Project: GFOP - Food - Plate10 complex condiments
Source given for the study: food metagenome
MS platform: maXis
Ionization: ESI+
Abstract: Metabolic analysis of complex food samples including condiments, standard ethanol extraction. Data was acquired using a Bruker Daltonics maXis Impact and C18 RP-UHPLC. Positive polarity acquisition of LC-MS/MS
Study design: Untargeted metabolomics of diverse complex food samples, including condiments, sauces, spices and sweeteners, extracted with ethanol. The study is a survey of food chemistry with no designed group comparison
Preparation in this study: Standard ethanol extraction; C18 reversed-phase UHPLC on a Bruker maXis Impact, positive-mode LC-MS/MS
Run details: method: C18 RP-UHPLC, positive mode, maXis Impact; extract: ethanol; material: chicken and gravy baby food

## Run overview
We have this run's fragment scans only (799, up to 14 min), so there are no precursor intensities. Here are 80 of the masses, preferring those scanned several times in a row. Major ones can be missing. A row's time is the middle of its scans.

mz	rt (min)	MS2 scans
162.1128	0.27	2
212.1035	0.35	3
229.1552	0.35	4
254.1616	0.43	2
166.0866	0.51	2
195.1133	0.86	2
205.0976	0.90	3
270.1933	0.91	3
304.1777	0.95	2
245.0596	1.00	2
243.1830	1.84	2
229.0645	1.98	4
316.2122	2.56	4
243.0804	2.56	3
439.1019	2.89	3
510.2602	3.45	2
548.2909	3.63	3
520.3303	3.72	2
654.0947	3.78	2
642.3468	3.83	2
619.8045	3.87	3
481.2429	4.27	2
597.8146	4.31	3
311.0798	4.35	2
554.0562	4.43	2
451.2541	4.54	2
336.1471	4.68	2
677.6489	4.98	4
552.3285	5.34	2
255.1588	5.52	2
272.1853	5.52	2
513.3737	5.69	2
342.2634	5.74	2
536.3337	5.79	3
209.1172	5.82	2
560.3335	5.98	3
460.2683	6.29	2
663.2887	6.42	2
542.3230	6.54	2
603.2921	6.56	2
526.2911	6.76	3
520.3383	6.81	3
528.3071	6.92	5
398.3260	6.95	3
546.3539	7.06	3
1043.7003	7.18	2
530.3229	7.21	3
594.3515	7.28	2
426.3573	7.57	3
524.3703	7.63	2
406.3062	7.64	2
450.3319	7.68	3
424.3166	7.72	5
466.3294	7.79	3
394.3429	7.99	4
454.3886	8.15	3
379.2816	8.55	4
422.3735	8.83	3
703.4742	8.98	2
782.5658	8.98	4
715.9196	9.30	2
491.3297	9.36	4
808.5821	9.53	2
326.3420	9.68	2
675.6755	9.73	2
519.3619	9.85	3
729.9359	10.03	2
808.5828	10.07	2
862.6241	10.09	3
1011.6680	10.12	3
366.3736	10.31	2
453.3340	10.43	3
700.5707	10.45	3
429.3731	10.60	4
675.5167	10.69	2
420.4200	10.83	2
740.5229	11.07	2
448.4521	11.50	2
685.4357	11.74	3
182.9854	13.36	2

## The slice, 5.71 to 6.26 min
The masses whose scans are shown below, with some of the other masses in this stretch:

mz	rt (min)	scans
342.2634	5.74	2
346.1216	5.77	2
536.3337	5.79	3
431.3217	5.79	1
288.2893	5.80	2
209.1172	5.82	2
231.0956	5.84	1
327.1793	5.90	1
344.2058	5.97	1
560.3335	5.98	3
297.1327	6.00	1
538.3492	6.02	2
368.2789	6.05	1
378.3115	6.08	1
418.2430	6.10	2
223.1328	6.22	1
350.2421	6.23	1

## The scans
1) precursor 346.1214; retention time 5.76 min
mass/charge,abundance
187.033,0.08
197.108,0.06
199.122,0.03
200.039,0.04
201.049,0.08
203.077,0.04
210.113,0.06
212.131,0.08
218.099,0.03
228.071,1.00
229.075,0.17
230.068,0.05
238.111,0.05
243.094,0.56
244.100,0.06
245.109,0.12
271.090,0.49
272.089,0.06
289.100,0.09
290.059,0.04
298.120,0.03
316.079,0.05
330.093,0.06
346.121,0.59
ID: Precursor loses C2H5NO2 to 271.090. Ranked ion formulas (unconfirmed): C17H20N3O3S+, score 0.76. If right, neutral C17H19N3O3S, [M+H]+. Under C17H20N3O3S+: peaks explained: 330.093 C16H16N3O3S+, 289.100 C15H17N2O2S+, 271.090 C15H15N2OS+, 243.094 C14H15N2S+, 210.113 C11H16NO3+, 201.049 C11H9N2S+, 200.039 C8H10NO3S+, 197.108 C13H13N2+, 187.033 C10H7N2S+. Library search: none.

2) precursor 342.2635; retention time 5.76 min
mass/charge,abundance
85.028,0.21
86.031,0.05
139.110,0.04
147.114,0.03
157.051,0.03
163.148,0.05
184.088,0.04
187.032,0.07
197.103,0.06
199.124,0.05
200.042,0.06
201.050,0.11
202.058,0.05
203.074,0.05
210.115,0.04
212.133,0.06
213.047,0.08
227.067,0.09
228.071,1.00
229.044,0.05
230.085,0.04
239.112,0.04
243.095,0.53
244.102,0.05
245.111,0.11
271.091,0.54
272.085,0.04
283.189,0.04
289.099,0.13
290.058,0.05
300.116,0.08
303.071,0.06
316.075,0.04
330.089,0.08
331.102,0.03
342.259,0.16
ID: Tentative composition C19H36NO4+. A better scan would help confirm this. Some main peaks are unassigned, so the spectrum may be mixed.

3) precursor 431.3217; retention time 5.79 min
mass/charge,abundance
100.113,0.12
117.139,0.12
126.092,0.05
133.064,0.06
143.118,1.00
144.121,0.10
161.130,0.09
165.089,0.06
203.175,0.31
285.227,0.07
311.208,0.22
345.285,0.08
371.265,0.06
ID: Likely formula C21H42N4O5 ([M+H]+, ion C21H43N4O5+).
Peak assignments:
371.265 = C18H35N4O4+ loss of C3H8O
345.285 = C17H37N4O3+ loss of C4H6O2
285.227 = C14H29N4O2+
203.175 = C10H23N2O2+
161.130 = C7H17N2O2+
143.118 = C7H15N2O+
133.064 = C9H9O+
126.092 = C7H12NO+
117.139 = C6H17N2+
100.113 = C6H14N+

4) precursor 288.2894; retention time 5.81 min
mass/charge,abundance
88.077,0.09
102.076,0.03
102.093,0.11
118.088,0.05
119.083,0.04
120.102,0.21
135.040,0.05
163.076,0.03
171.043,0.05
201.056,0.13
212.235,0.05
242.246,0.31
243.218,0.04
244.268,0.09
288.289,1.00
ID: Composition C17H38NO2+; not identified further.
Possible structures (probability):
Methyl hexadecanoate, CCCCCCCCCCCCCCCC(=O)OC as [M+NH4]+, p=23%
dodecyl-bis(2-hydroxyethyl)-methylazanium, CCCCCCCCCCCC[N+](C)(CCO)CCO as [M]+, p=8%
FA 17:0, CCCCCCCCCCCCCCCCC(=O)O as [M+NH4]+, p=8%
other, p=61%
Peak assignments:
288.289 = C17H38NO2+ precursor
242.246 = C15H32NO+ loss of C2H6O
120.102 = C5H14NO2+
102.093 = C5H12NO+
88.077 = C4H10NO+

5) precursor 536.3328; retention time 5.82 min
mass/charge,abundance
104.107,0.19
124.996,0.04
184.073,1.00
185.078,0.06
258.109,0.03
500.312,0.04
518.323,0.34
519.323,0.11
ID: Likely formula C26H50NO8P ([M+H]+, ion C26H51NO8P+).
Peak assignments:
518.323 = C26H49NO7P+ loss of H2O
184.073 = C5H15NO4P+
104.107 = C5H14NO+

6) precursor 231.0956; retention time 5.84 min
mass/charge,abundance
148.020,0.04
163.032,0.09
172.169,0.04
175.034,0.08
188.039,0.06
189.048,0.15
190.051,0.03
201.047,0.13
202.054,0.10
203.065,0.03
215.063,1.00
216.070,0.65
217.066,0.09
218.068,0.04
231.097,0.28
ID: Formula C13H14N2S ([M+H]+), rings plus double bonds: 8. No structure assigned.
Peak assignments:
231.097 = C13H15N2S+ precursor
215.063 = C12H11N2S+ loss of CH4
201.047 = C11H9N2S+ loss of C2H6
189.048 = C10H9N2S+ loss of C3H6
175.034 = C9H7N2S+ loss of C4H8
163.032 = C8H7N2S+ loss of C5H8
148.020 = C8H6NS+ loss of C5H9N

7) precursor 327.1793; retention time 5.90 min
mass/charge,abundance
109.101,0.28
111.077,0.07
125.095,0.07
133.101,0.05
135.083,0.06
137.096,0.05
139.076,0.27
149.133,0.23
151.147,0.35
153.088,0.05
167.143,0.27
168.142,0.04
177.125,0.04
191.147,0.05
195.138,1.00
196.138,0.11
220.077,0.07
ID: Likely formula C17H26O6 ([M+H]+, ion C17H27O6+).
Peak assignments:
195.138 = C12H19O2+
167.143 = C11H19O+
151.147 = C11H19+
149.133 = C11H17+
139.076 = C8H11O2+
137.096 = C9H13O+
133.101 = C10H13+
125.095 = C8H13O+
109.101 = C8H13+

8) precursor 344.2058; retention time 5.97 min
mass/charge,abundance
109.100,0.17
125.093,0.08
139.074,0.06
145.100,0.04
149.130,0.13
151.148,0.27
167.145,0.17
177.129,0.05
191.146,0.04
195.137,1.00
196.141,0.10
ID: Appears at about the same time as scan 7, and the two masses fit one molecule, C17H26O6, as [M+H]+ there and [M+NH4]+ here. So this ion is probably C17H30NO6+.
Peak assignments:
195.137 = C12H19O2+
151.148 = C11H19+
109.100 = C8H13+

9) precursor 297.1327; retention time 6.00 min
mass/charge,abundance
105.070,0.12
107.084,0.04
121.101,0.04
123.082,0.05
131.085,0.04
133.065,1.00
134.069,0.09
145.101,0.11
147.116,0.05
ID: Likely formula C15H20O6 ([M+H]+, ion C15H21O6+).
Peak assignments:
147.116 = C11H15+
145.101 = C11H13+
133.065 = C9H9O+
123.082 = C8H11O+
121.101 = C9H13+
107.084 = C8H11+
105.070 = C8H9+

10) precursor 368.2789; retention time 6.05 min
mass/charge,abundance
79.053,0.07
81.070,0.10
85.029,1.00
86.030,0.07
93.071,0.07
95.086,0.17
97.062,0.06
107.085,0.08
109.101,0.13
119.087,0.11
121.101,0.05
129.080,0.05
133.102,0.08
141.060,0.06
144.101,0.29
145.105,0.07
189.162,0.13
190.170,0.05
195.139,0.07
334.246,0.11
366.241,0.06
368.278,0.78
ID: Composition C21H38NO4+; not identified further.
Peak assignments:
368.278 = C21H38NO4+ precursor
195.139 = C12H19O2+
189.162 = C14H21+
144.101 = C7H14NO2+
133.102 = C10H13+
121.101 = C9H13+
119.087 = C9H11+
109.101 = C8H13+
107.085 = C8H11+
95.086 = C7H11+
93.071 = C7H9+
85.029 = C4H5O2+
81.070 = C6H9+
79.053 = C6H7+

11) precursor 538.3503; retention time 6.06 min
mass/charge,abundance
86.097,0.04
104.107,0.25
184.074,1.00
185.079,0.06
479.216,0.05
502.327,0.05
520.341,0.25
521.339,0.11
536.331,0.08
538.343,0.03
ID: Probably LPC 18:1;O, C26H52NO8P, as [M+H]+.
Peak assignments:
520.341 = C26H51NO7P+ loss of H2O
502.327 = C26H49NO6P+ loss of 2 H2O
184.074 = C5H15NO4P+
104.107 = C5H14NO+

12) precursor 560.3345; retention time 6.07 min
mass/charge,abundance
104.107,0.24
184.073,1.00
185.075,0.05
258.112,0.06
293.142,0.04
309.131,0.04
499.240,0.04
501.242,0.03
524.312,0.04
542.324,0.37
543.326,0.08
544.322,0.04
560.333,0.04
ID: Elutes with scan 11, and the two masses fit one molecule, C26H52NO8P, as [M+H]+ there and [M+Na]+ here. From this scan alone: Likely formula C28H50NO8P ([M+H]+, ion C28H51NO8P+). Likely class: Glycerophospholipids.
Peak assignments:
560.333 = C28H51NO8P+ precursor
542.324 = C28H49NO7P+ loss of H2O
524.312 = C28H47NO6P+ loss of 2 H2O
184.073 = C5H15NO4P+
104.107 = C5H14NO+

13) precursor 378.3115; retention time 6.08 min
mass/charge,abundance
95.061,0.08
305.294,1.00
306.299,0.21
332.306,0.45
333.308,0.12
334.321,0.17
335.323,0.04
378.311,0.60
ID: Likely formula C22H39N3O2 ([M+H]+, ion C22H40N3O2+). Likely class: Carboxylic acids and derivatives.
Possible structures for C22H39N3O2 [M+H]+ (probability):
CCCCCCCCCCCCCCCC1NC(C(=O)O)Cc2[nH]cnc21 (in silico), p=19%
other, p=81%
Peak assignments:
378.311 = C22H40N3O2+ precursor
334.321 = C21H40N3+ loss of CO2
332.306 = C21H38N3+ loss of CH2O2
305.294 = C20H37N2+ loss of C2H3NO2
95.061 = C5H7N2+

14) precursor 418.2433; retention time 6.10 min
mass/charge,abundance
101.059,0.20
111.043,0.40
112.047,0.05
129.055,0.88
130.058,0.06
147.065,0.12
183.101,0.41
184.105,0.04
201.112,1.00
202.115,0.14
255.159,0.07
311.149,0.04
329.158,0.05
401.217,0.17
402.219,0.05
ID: Composition C20H36NO8+; not identified further.
Peak assignments:
401.217 = C20H33O8+ loss of NH3
329.158 = C16H25O7+ loss of C4H11NO
255.159 = C14H23O4+
201.112 = C10H17O4+
183.101 = C10H15O3+
147.065 = C6H11O4+
129.055 = C6H9O3+
111.043 = C6H7O2+
101.059 = C5H9O2+

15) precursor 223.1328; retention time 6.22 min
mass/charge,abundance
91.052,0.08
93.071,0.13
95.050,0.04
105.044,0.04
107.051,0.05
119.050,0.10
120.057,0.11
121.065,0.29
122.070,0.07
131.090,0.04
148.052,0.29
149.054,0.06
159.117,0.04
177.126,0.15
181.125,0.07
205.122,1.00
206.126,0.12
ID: Likely formula C13H18O3 ([M+H]+, ion C13H19O3+).
Possible structures for C13H18O3 [M+H]+ (probability):
1-(2,6-dihydroxy-4-pentylphenyl)ethanone, CCCCCc1cc(O)c(C(C)=O)c(O)c1, p=5%
2-hydroxy-3-methyl-5-(3-methylbutyl)benzoic acid, Cc1cc(CCC(C)C)cc(C(=O)O)c1O, p=4%
1-(2,4-dihydroxy-3-pentylphenyl)ethanone, CCCCCc1c(O)ccc(C(C)=O)c1O, p=3%
other, p=88%
Peak assignments:
205.122 = C13H17O2+ loss of H2O
159.117 = C12H15+ loss of CH2O2 + H2O
121.065 = C8H9O+
119.050 = C8H7O+
95.050 = C6H7O+
93.071 = C7H9+

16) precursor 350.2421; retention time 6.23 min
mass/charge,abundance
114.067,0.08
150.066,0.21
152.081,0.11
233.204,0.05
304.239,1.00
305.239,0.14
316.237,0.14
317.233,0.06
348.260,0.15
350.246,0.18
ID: Precursor loses CH2O2 to 304.239. Ranked ion formulas (unconfirmed): C19H32N3O3+, score 0.59. If right, neutral C19H31N3O3, [M+H]+. Under C19H32N3O3+: peaks explained: 304.239 C18H30N3O+, 152.081 C7H10N3O+, 150.066 C7H8N3O+, 114.067 C4H8N3O+. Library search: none.

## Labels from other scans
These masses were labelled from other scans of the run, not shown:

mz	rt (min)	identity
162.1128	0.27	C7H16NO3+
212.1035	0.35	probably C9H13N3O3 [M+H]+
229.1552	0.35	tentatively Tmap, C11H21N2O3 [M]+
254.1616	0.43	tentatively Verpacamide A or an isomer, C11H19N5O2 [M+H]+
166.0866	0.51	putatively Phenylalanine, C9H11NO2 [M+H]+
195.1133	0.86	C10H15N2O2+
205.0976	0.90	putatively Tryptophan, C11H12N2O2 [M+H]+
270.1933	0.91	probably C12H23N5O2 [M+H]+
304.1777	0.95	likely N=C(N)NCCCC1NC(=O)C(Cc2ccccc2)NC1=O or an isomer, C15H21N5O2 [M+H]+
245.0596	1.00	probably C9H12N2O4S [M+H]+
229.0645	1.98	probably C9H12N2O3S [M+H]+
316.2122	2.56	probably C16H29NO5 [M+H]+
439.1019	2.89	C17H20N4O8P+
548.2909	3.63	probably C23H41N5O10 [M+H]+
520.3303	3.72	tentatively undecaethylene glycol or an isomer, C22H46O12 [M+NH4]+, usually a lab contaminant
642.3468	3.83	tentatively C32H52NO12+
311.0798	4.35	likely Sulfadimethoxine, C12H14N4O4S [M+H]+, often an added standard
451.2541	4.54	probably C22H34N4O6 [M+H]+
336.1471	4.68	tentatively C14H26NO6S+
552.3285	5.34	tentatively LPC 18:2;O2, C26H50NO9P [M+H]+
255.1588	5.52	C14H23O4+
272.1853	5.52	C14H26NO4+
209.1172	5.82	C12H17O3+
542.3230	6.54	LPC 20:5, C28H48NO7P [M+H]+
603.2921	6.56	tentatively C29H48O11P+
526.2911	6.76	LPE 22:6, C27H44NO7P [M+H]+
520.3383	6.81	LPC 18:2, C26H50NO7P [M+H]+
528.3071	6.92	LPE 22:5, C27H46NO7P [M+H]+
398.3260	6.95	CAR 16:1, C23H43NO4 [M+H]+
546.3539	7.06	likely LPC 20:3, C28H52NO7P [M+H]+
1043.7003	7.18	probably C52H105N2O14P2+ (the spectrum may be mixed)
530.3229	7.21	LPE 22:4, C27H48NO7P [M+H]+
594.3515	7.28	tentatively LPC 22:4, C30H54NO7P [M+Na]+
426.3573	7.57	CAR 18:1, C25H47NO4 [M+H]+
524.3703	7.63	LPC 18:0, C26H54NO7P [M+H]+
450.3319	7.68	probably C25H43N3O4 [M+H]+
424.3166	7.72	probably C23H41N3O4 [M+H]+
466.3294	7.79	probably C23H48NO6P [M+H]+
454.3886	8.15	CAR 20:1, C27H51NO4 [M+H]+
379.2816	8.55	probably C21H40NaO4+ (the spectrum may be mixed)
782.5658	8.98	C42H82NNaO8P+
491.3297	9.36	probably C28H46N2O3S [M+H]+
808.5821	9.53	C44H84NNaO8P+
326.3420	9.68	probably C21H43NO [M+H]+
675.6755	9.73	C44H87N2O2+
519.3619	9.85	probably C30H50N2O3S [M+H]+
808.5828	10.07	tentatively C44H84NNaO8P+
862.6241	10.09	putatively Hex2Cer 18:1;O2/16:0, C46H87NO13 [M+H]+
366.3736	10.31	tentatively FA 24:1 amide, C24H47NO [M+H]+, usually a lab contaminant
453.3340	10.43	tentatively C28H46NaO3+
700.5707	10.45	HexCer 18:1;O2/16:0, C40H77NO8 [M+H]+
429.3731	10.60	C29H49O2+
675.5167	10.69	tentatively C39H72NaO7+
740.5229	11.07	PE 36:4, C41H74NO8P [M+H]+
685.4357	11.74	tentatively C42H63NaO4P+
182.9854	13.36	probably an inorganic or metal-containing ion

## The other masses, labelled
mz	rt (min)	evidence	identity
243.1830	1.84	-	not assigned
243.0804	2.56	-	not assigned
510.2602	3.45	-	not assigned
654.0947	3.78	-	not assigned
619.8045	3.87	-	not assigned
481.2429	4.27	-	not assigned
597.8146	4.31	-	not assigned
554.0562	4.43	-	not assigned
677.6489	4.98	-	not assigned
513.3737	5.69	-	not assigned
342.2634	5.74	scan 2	tentatively C19H36NO4+ (the spectrum may be mixed)
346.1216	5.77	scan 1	not assigned
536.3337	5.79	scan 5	probably C26H50NO8P [M+H]+
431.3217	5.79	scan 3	probably C21H42N4O5 [M+H]+
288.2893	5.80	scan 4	C17H38NO2+
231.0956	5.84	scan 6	probably C13H14N2S [M+H]+
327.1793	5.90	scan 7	probably C17H26O6 [M+H]+
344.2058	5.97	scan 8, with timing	probably [M+NH4]+ of the molecule that gives 327.1793 (C17H26O6)
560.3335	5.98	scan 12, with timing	probably C28H50NO8P [M+H]+, though it may just be [M+Na]+ of the molecule that gives 538.3492 (likely LPC 18:1;O)
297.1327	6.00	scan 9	probably C15H20O6 [M+H]+
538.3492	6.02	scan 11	likely LPC 18:1;O, C26H52NO8P [M+H]+
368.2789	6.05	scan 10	C21H38NO4+
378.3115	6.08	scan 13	probably C22H39N3O2 [M+H]+
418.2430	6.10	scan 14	C20H36NO8+
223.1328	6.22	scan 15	probably C13H18O3 [M+H]+
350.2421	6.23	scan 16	not assigned
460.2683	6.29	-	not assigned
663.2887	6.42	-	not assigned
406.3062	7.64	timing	probably [M+H-H2O]+ of the molecule that gives 424.3166 (C23H41N3O4)
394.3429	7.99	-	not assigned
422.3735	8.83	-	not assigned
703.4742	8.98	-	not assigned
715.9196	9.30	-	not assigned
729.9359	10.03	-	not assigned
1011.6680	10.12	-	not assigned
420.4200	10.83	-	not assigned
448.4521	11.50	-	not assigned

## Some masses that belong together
- At 5.90 min, 2 masses probably come from one molecule, C17H26O6: 327.1793 [M+H]+ and 344.2058 [M+NH4]+.
- At 7.72 min, 2 masses probably come from one molecule, C23H41N3O4: 424.3166 [M+H]+ and 406.3062 [M+H-H2O]+.